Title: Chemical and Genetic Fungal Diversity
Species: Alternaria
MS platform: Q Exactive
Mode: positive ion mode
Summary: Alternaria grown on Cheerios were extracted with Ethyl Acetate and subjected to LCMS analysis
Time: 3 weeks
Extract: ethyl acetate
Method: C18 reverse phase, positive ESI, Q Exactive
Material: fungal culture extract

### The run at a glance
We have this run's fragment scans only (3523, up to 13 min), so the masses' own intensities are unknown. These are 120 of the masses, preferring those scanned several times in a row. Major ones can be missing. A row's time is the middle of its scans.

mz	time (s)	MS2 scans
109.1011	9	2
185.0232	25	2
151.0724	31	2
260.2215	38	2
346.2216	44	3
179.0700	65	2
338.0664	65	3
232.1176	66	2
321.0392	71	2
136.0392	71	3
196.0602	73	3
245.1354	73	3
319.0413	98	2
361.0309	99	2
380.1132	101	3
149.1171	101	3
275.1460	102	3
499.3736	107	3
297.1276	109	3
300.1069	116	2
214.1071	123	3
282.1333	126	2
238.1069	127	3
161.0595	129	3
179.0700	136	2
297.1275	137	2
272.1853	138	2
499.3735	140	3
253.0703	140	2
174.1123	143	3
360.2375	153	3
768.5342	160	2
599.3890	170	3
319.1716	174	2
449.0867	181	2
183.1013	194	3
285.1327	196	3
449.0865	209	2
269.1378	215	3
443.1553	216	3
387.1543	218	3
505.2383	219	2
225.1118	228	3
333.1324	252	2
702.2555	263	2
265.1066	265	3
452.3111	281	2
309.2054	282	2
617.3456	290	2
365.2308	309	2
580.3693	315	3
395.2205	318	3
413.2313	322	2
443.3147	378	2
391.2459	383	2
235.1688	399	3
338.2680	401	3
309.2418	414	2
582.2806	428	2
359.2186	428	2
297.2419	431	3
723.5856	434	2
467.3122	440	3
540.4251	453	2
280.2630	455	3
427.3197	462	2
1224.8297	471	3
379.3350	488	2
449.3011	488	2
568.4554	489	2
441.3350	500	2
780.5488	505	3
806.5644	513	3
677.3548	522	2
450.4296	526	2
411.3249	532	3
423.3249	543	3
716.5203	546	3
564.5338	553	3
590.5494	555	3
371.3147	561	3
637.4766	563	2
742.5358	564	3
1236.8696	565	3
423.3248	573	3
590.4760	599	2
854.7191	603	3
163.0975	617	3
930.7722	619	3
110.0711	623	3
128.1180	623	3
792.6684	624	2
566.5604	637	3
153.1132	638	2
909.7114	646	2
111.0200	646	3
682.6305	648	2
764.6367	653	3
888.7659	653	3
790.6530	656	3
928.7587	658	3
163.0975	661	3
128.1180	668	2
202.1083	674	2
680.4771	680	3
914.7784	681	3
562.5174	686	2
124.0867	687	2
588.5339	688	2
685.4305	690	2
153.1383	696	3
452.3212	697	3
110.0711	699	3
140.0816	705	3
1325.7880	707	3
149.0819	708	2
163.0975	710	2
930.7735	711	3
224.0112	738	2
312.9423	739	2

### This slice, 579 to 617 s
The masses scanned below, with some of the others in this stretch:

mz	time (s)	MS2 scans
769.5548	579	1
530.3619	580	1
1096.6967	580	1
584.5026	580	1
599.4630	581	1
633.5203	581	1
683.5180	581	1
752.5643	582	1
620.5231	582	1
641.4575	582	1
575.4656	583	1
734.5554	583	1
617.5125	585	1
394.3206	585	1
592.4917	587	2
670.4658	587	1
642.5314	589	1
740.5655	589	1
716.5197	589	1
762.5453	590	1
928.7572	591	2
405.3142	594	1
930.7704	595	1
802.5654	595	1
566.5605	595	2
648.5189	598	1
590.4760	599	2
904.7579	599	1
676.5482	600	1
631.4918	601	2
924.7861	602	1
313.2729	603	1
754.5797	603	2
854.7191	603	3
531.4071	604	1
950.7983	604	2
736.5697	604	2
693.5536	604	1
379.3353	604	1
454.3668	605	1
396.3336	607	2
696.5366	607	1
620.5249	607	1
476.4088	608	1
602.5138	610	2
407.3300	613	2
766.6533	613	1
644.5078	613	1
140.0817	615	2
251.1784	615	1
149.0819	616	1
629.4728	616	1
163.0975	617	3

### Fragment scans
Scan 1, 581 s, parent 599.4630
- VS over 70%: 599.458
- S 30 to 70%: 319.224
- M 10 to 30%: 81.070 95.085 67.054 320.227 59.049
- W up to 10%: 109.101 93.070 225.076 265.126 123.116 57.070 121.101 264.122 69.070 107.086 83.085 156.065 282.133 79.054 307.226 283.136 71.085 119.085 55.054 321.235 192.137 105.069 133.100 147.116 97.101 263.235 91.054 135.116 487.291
Fragments with one fitting formula: 156.065 C7H10NO3+, 123.116 C9H15+, 121.101 C9H13+, 119.085 C9H11+, 109.101 C8H13+, 107.086 C8H11+, 105.069 C8H9+, 97.101 C7H13+, 95.085 C7H11+, 93.070 C7H9+, 91.054 C7H7+, 83.085 C6H11+, 81.070 C6H9+, 79.054 C6H7+, 71.085 C5H11+, 69.070 C5H9+, 67.054 C5H7+, 59.049 C3H7O+, 57.070 C4H9+, 55.054 C4H7+.

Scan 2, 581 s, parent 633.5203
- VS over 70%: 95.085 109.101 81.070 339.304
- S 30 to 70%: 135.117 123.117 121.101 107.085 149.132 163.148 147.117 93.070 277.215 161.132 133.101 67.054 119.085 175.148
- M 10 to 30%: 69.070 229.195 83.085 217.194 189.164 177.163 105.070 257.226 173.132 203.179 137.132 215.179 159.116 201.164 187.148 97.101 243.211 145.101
Ion formula probably C38H74KO4+. Another ion of the same compound would help confirm this. (p = 0.76).
Assigned peaks: 67.054 = C5H7+; 69.070 = C5H9+; 81.070 = C6H9+; 83.085 = C6H11+; 93.070 = C7H9+; 95.085 = C7H11+; 97.101 = C7H13+; 105.070 = C8H9+; 107.085 = C8H11+; 109.101 = C8H13+; 119.085 = C9H11+; 121.101 = C9H13+; 123.117 = C9H15+; 133.101 = C10H13+; 135.117 = C10H15+; 137.132 = C10H17+; 145.101 = C11H13+; 147.117 = C11H15+; 149.132 = C11H17+; 159.116 = C12H15+; 161.132 = C12H17+; 163.148 = C12H19+; 173.132 = C13H17+; 175.148 = C13H19+; 177.163 = C13H21+; 187.148 = C14H19+; 189.164 = C14H21+; 201.164 = C15H21+; 203.179 = C15H23+; 215.179 = C16H23+; 217.194 = C16H25+; 229.195 = C17H25+; 243.211 = C18H27+; 257.226 = C19H29+; 277.215 = C18H29O2+; 339.304 = C25H39+

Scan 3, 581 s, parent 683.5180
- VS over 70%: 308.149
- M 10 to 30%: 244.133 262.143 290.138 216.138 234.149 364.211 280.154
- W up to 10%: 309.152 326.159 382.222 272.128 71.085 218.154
Ion formula probably C38H71N2O8+. (p = 0.58).
Assigned peaks: 71.085 = C5H11+; 216.138 = C14H18NO+; 218.154 = C14H20NO+; 234.149 = C14H20NO2+; 244.133 = C15H18NO2+; 262.143 = C15H20NO3+; 272.128 = C16H18NO3+; 280.154 = C15H22NO4+; 290.138 = C16H20NO4+; 308.149 = C16H22NO5+; 326.159 = C16H24NO6+; 364.211 = C20H30NO5+; 382.222 = C20H32NO6+

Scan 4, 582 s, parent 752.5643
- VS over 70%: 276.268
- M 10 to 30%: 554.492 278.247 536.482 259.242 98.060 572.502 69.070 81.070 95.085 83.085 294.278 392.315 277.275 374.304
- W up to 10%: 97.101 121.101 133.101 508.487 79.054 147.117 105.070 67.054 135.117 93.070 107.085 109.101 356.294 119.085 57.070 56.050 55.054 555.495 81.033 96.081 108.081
A weak lead: HexCer 37:4;O3, C43H77NO9, [M+H]+. (p = 0.51).
Assigned peaks: 55.054 = C4H7+; 56.050 = C3H6N+; 57.070 = C4H9+; 67.054 = C5H7+; 69.070 = C5H9+; 79.054 = C6H7+; 81.033 = C5H5O+; 81.070 = C6H9+; 83.085 = C6H11+; 93.070 = C7H9+; 95.085 = C7H11+; 96.081 = C6H10N+; 97.101 = C7H13+; 98.060 = C5H8NO+; 105.070 = C8H9+; 107.085 = C8H11+; 108.081 = C7H10N+; 109.101 = C8H13+; 119.085 = C9H11+; 121.101 = C9H13+; 133.101 = C10H13+; 135.117 = C10H15+; 147.117 = C11H15+; 259.242 = C19H31+; 276.268 = C19H34N+; 278.247 = C18H32NO+; 294.278 = C19H36NO+; 356.294 = C24H38NO+; 374.304 = C24H40NO2+; 392.315 = C24H42NO3+; 508.487 = C36H62N+; 554.492 = C37H64NO2+; 572.502 = C37H66NO3+

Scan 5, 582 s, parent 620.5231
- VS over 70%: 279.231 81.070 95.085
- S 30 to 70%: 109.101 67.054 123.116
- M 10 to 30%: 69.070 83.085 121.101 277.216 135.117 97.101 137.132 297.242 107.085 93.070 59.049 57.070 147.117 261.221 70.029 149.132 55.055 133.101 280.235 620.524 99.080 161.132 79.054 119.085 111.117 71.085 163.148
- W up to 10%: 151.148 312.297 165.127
Ion formula probably C38H70NO5+. (p = 0.78).
Assigned peaks: 55.055 = C4H7+; 57.070 = C4H9+; 59.049 = C3H7O+; 67.054 = C5H7+; 69.070 = C5H9+; 71.085 = C5H11+; 79.054 = C6H7+; 81.070 = C6H9+; 83.085 = C6H11+; 93.070 = C7H9+; 95.085 = C7H11+; 97.101 = C7H13+; 99.080 = C6H11O+; 107.085 = C8H11+; 109.101 = C8H13+; 111.117 = C8H15+; 119.085 = C9H11+; 121.101 = C9H13+; 123.116 = C9H15+; 133.101 = C10H13+; 135.117 = C10H15+; 137.132 = C10H17+; 147.117 = C11H15+; 149.132 = C11H17+; 151.148 = C11H19+; 161.132 = C12H17+; 163.148 = C12H19+; 165.127 = C11H17O+; 261.221 = C18H29O+; 277.216 = C18H29O2+; 279.231 = C18H31O2+; 297.242 = C18H33O3+; 620.524 = C38H70NO5+ (precursor)

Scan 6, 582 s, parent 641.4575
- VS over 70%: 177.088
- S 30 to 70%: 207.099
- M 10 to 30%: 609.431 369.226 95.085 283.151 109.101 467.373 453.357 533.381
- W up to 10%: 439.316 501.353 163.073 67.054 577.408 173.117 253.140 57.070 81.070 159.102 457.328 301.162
Precursor loses CH4O to 609.431. Fragments with one fitting formula: 173.117 C9H17O3+, 109.101 C8H13+, 95.085 C7H11+, 67.054 C5H7+, 57.070 C4H9+.

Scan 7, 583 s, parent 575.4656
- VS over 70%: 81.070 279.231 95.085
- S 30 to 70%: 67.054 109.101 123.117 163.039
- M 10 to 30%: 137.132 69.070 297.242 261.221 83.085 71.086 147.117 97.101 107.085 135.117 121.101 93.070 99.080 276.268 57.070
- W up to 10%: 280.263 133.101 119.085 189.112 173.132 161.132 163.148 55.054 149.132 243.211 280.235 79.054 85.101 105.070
Ion formula probably C36H63O5+. This scan alone may not settle the call. (p = 0.85).
Assigned peaks: 55.054 = C4H7+; 57.070 = C4H9+; 67.054 = C5H7+; 69.070 = C5H9+; 71.086 = C5H11+; 79.054 = C6H7+; 81.070 = C6H9+; 83.085 = C6H11+; 85.101 = C6H13+; 93.070 = C7H9+; 95.085 = C7H11+; 97.101 = C7H13+; 99.080 = C6H11O+; 105.070 = C8H9+; 107.085 = C8H11+; 109.101 = C8H13+; 119.085 = C9H11+; 121.101 = C9H13+; 123.117 = C9H15+; 133.101 = C10H13+; 135.117 = C10H15+; 137.132 = C10H17+; 147.117 = C11H15+; 149.132 = C11H17+; 161.132 = C12H17+; 163.039 = C9H7O3+; 163.148 = C12H19+; 173.132 = C13H17+; 189.112 = C9H17O4+; 243.211 = C18H27+; 261.221 = C18H29O+; 279.231 = C18H31O2+; 297.242 = C18H33O3+

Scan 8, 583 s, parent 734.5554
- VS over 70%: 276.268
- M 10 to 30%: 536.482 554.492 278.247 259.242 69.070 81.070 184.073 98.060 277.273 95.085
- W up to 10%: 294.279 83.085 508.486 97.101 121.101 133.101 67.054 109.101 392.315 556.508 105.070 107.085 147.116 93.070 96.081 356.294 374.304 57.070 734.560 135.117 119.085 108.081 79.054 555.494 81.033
Comes out with scan 4, and the two masses fit one molecule, C43H77NO9, as [M+H]+ there and [M+H-H2O]+ here. Probably HexCer 37:4;O3, C43H77NO9, as [M+H-H2O]+. This scan alone may not settle the call. (p = 0.78).
Assigned peaks: 57.070 = C4H9+; 67.054 = C5H7+; 69.070 = C5H9+; 79.054 = C6H7+; 81.033 = C5H5O+; 81.070 = C6H9+; 83.085 = C6H11+; 93.070 = C7H9+; 95.085 = C7H11+; 96.081 = C6H10N+; 97.101 = C7H13+; 98.060 = C5H8NO+; 105.070 = C8H9+; 107.085 = C8H11+; 108.081 = C7H10N+; 109.101 = C8H13+; 119.085 = C9H11+; 121.101 = C9H13+; 133.101 = C10H13+; 135.117 = C10H15+; 147.116 = C11H15+; 259.242 = C19H31+; 276.268 = C19H34N+; 278.247 = C18H32NO+; 294.279 = C19H36NO+; 356.294 = C24H38NO+; 374.304 = C24H40NO2+; 392.315 = C24H42NO3+; 508.486 = C36H62N+; 536.482 = C37H62NO+; 554.492 = C37H64NO2+; 556.508 = C37H66NO2+; 734.560 = C43H76NO8+ (precursor)

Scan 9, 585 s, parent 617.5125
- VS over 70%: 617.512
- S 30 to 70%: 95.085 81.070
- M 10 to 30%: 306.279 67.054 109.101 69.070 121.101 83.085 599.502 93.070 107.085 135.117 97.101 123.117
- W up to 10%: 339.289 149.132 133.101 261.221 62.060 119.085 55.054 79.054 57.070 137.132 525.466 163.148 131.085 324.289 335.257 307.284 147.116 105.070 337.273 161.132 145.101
Ion formula probably C39H69O5+.
Assigned peaks: 55.054 = C4H7+; 57.070 = C4H9+; 67.054 = C5H7+; 69.070 = C5H9+; 79.054 = C6H7+; 81.070 = C6H9+; 83.085 = C6H11+; 93.070 = C7H9+; 95.085 = C7H11+; 97.101 = C7H13+; 105.070 = C8H9+; 107.085 = C8H11+; 109.101 = C8H13+; 119.085 = C9H11+; 121.101 = C9H13+; 123.117 = C9H15+; 131.085 = C10H11+; 133.101 = C10H13+; 135.117 = C10H15+; 137.132 = C10H17+; 145.101 = C11H13+; 147.116 = C11H15+; 149.132 = C11H17+; 161.132 = C12H17+; 163.148 = C12H19+; 261.221 = C18H29O+; 335.257 = C21H35O3+; 337.273 = C21H37O3+; 339.289 = C21H39O3+; 525.466 = C36H61O2+ (loss of C3H8O3); 599.502 = C39H67O4+ (loss of H2O); 617.512 = C39H69O5+ (precursor)

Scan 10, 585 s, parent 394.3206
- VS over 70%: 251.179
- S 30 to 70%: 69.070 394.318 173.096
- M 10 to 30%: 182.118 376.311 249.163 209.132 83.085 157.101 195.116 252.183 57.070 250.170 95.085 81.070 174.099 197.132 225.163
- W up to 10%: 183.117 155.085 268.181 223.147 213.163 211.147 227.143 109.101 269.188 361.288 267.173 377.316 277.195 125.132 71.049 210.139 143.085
Precursor loses H2O to 376.311. Fragments with one fitting formula: 157.101 C12H13+, 155.085 C12H11+, 143.085 C11H11+, 125.132 C9H17+, 109.101 C8H13+, 95.085 C7H11+, 83.085 C6H11+, 81.070 C6H9+, 71.049 C4H7O+, 69.070 C5H9+, 57.070 C4H9+.

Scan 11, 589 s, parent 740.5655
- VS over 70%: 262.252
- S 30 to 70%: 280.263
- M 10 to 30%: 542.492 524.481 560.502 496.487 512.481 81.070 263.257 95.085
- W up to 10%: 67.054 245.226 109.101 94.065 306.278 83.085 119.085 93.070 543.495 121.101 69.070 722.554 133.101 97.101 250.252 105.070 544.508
Probably HexCer 36:3;O3, C42H77NO9, as [M+H]+. (p = 0.83).
Assigned peaks: 67.054 = C5H7+; 69.070 = C5H9+; 81.070 = C6H9+; 83.085 = C6H11+; 93.070 = C7H9+; 94.065 = C6H8N+; 95.085 = C7H11+; 97.101 = C7H13+; 105.070 = C8H9+; 109.101 = C8H13+; 119.085 = C9H11+; 121.101 = C9H13+; 133.101 = C10H13+; 245.226 = C18H29+; 250.252 = C17H32N+; 262.252 = C18H32N+; 280.263 = C18H34NO+; 306.278 = C20H36NO+; 496.487 = C35H62N+; 512.481 = C35H62NO+; 542.492 = C36H64NO2+; 544.508 = C36H66NO2+; 560.502 = C36H66NO3+; 722.554 = C42H76NO8+ (loss of H2O)

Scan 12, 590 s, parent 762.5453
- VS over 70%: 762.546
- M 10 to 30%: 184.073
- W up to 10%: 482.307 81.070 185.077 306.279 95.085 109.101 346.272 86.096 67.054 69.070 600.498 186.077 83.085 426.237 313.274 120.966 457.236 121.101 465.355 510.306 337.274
Comes out with scan 11, and together they fit one molecule, C42H77NO9, as [M+H]+ there and [M+Na]+ here. Without that clue: Fragments with one fitting formula: 109.101 C8H13+, 95.085 C7H11+, 86.096 C5H12N+, 83.085 C6H11+, 81.070 C6H9+, 69.070 C5H9+, 67.054 C5H7+.

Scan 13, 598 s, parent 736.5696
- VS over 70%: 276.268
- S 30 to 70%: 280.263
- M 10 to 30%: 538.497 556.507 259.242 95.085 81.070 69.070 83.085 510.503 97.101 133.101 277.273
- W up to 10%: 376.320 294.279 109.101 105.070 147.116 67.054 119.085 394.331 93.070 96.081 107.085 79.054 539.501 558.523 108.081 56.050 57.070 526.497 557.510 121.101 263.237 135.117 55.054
C43H78NO8+; most likely C43H77NO8 as [M+H]+. No structure assigned. (p = 0.94).
Assigned peaks: 55.054 = C4H7+; 56.050 = C3H6N+; 57.070 = C4H9+; 67.054 = C5H7+; 69.070 = C5H9+; 79.054 = C6H7+; 81.070 = C6H9+; 83.085 = C6H11+; 93.070 = C7H9+; 95.085 = C7H11+; 96.081 = C6H10N+; 97.101 = C7H13+; 105.070 = C8H9+; 107.085 = C8H11+; 108.081 = C7H10N+; 109.101 = C8H13+; 119.085 = C9H11+; 121.101 = C9H13+; 133.101 = C10H13+; 135.117 = C10H15+; 147.116 = C11H15+; 259.242 = C19H31+; 263.237 = C18H31O+; 276.268 = C19H34N+; 280.263 = C18H34NO+; 294.279 = C19H36NO+; 376.320 = C24H42NO2+; 394.331 = C24H44NO3+; 510.503 = C36H64N+; 526.497 = C36H64NO+; 538.497 = C37H64NO+; 556.507 = C37H66NO2+; 558.523 = C37H68NO2+

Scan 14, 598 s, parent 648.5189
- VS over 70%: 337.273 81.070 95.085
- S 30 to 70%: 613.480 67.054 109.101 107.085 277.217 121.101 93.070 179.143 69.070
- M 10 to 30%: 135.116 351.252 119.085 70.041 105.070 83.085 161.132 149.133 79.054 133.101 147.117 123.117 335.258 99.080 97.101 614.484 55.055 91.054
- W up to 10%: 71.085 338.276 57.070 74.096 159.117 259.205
Composition C39H70NO6+; not identified further. (p = 0.96).
Assigned peaks: 55.055 = C4H7+; 57.070 = C4H9+; 67.054 = C5H7+; 69.070 = C5H9+; 71.085 = C5H11+; 79.054 = C6H7+; 81.070 = C6H9+; 83.085 = C6H11+; 91.054 = C7H7+; 93.070 = C7H9+; 95.085 = C7H11+; 97.101 = C7H13+; 99.080 = C6H11O+; 105.070 = C8H9+; 107.085 = C8H11+; 109.101 = C8H13+; 119.085 = C9H11+; 121.101 = C9H13+; 123.117 = C9H15+; 133.101 = C10H13+; 135.116 = C10H15+; 147.117 = C11H15+; 149.133 = C11H17+; 159.117 = C12H15+; 161.132 = C12H17+; 179.143 = C12H19O+; 259.205 = C18H27O+; 277.217 = C18H29O2+; 335.258 = C21H35O3+; 337.273 = C21H37O3+; 351.252 = C21H35O4+; 613.480 = C39H65O5+ (loss of H2O + NH3)

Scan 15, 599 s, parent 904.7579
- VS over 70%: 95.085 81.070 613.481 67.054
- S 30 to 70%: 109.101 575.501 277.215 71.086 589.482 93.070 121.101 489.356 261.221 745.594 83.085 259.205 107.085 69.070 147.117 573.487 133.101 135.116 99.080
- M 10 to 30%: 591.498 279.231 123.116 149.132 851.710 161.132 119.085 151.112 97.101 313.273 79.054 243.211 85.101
Ion formula probably C55H102NO8+.
Assigned peaks: 67.054 = C5H7+; 69.070 = C5H9+; 71.086 = C5H11+; 79.054 = C6H7+; 81.070 = C6H9+; 83.085 = C6H11+; 85.101 = C6H13+; 93.070 = C7H9+; 95.085 = C7H11+; 97.101 = C7H13+; 99.080 = C6H11O+; 107.085 = C8H11+; 109.101 = C8H13+; 119.085 = C9H11+; 121.101 = C9H13+; 123.116 = C9H15+; 133.101 = C10H13+; 135.116 = C10H15+; 147.117 = C11H15+; 149.132 = C11H17+; 151.112 = C10H15O+; 161.132 = C12H17+; 259.205 = C18H27O+; 261.221 = C18H29O+; 277.215 = C18H29O2+; 279.231 = C18H31O2+; 313.273 = C19H37O3+; 489.356 = C30H49O5+; 573.487 = C37H65O4+; 575.501 = C37H67O4+; 589.482 = C37H65O5+; 591.498 = C37H67O5+; 745.594 = C46H81O7+; 851.710 = C55H95O6+ (loss of 2 H2O + NH3)

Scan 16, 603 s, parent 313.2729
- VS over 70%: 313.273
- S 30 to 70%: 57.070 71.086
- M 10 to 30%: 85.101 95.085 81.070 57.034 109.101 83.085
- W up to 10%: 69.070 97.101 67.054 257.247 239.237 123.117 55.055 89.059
Composition C19H37O3+; not identified further. (p = 1.00). Likely class: Glycerolipids.
Assigned peaks: 55.055 = C4H7+; 57.034 = C3H5O+; 57.070 = C4H9+; 67.054 = C5H7+; 69.070 = C5H9+; 71.086 = C5H11+; 81.070 = C6H9+; 83.085 = C6H11+; 85.101 = C6H13+; 95.085 = C7H11+; 97.101 = C7H13+; 109.101 = C8H13+; 123.117 = C9H15+; 239.237 = C16H31O+ (loss of C3H6O2); 257.247 = C16H33O2+ (loss of C3H4O); 313.273 = C19H37O3+ (precursor)

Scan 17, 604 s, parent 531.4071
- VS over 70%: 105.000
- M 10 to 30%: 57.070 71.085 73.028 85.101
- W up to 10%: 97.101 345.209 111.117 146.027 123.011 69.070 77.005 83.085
C30H58O5S, [M+H]+: CCCCCCCCCCCCOC(=O)CCSCCC(=O)OCCCCCCC(O)CCCCC or an isomer (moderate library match). The spectrum does not place double bonds or branches. Compound class: Carboxylic acids and derivatives.
Assigned peaks: 71.085 = C5H11+; 73.028 = C3H5O2+; 77.005 = C2H5OS+; 83.085 = C6H11+; 85.101 = C6H13+; 97.101 = C7H13+; 105.000 = C3H5O2S+; 111.117 = C8H15+; 123.011 = C3H7O3S+; 345.209 = C18H33O4S+

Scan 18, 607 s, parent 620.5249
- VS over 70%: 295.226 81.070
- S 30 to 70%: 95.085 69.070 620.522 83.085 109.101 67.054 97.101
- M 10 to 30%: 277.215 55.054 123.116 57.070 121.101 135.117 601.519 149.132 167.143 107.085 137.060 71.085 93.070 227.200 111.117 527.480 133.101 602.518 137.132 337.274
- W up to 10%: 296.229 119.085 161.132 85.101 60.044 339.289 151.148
The ion is best explained as C38H70NO5+.
Assigned peaks: 55.054 = C4H7+; 57.070 = C4H9+; 60.044 = C2H6NO+; 67.054 = C5H7+; 69.070 = C5H9+; 71.085 = C5H11+; 81.070 = C6H9+; 83.085 = C6H11+; 85.101 = C6H13+; 93.070 = C7H9+; 95.085 = C7H11+; 97.101 = C7H13+; 107.085 = C8H11+; 109.101 = C8H13+; 111.117 = C8H15+; 119.085 = C9H11+; 121.101 = C9H13+; 123.116 = C9H15+; 133.101 = C10H13+; 135.117 = C10H15+; 137.060 = C8H9O2+; 137.132 = C10H17+; 149.132 = C11H17+; 151.148 = C11H19+; 161.132 = C12H17+; 167.143 = C11H19O+; 227.200 = C14H27O2+; 277.215 = C18H29O2+; 295.226 = C18H31O3+; 337.274 = C21H37O3+; 339.289 = C21H39O3+; 527.480 = C36H63O2+ (loss of C2H7NO3); 620.522 = C38H70NO5+ (precursor)

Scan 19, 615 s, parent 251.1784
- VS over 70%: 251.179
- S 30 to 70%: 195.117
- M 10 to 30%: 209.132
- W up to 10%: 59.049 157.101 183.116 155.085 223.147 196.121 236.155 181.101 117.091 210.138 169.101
Composition C19H23+; not identified further. (p = 0.99).
Assigned peaks: 155.085 = C12H11+ (loss of C7H12); 157.101 = C12H13+ (loss of C7H10); 169.101 = C13H13+ (loss of C6H10); 181.101 = C14H13+ (loss of C5H10); 183.116 = C14H15+ (loss of C5H8); 195.117 = C15H15+ (loss of C4H8); 209.132 = C16H17+ (loss of C3H6); 223.147 = C17H19+ (loss of C2H4); 251.179 = C19H23+ (precursor)

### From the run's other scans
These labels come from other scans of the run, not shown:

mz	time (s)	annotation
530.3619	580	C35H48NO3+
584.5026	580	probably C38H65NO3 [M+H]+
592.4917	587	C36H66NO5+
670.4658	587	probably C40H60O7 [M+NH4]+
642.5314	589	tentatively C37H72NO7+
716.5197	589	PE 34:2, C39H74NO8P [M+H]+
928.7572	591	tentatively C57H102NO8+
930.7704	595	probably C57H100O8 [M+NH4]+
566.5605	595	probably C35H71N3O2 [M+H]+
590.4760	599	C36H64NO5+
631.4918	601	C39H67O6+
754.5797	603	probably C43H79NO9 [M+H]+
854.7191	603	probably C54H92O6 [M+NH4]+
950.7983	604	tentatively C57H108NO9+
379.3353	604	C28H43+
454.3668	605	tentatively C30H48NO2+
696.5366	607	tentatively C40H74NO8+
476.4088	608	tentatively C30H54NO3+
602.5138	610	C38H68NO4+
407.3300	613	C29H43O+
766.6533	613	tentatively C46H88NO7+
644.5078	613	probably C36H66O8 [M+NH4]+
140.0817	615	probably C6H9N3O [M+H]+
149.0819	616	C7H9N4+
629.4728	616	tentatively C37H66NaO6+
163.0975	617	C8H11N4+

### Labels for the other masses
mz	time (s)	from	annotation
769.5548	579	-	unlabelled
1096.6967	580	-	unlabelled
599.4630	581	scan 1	unlabelled
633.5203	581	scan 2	tentatively C38H74KO4+
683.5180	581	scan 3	tentatively C38H71N2O8+
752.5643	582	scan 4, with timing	probably [M+H]+ of the molecule that gives 734.5554 (likely HexCer 37:4;O3)
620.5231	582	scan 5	tentatively C38H70NO5+
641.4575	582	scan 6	unlabelled
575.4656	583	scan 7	tentatively C36H63O5+
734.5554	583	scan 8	likely HexCer 37:4;O3, C43H77NO9 [M+H-H2O]+
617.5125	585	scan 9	tentatively C39H69O5+
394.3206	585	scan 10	unlabelled
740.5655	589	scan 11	likely HexCer 36:3;O3, C42H77NO9 [M+H]+
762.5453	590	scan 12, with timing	probably [M+Na]+ of the molecule that gives 740.5655 (likely HexCer 36:3;O3)
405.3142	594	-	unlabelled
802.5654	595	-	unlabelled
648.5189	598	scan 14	C39H70NO6+
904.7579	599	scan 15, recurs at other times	tentatively C55H102NO8+ (perhaps background, or a peak's tail)
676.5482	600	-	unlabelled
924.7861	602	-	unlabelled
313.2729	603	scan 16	C19H37O3+
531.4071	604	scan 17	tentatively CCCCCCCCCCCCOC(=O)CCSCCC(=O)OCCCCCCC(O)CCCCC or an isomer, C30H58O5S [M+H]+, usually a lab contaminant
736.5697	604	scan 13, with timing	probably [M+H-H2O]+ of the molecule that gives 754.5797 (C43H79NO9)
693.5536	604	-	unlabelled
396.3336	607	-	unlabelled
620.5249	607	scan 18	C38H70NO5+
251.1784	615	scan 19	C19H23+

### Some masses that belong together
- At 583 s, 2 masses probably come from one molecule, likely HexCer 37:4;O3 (C43H77NO9): 734.5554 [M+H-H2O]+ and 752.5643 [M+H]+.
- At 589 s, 2 masses probably come from one molecule, likely HexCer 36:3;O3 (C42H77NO9): 740.5655 [M+H]+ and 762.5453 [M+Na]+.
- At 603 s, 2 masses probably come from one molecule, C43H79NO9: 754.5797 [M+H]+ and 736.5697 [M+H-H2O]+.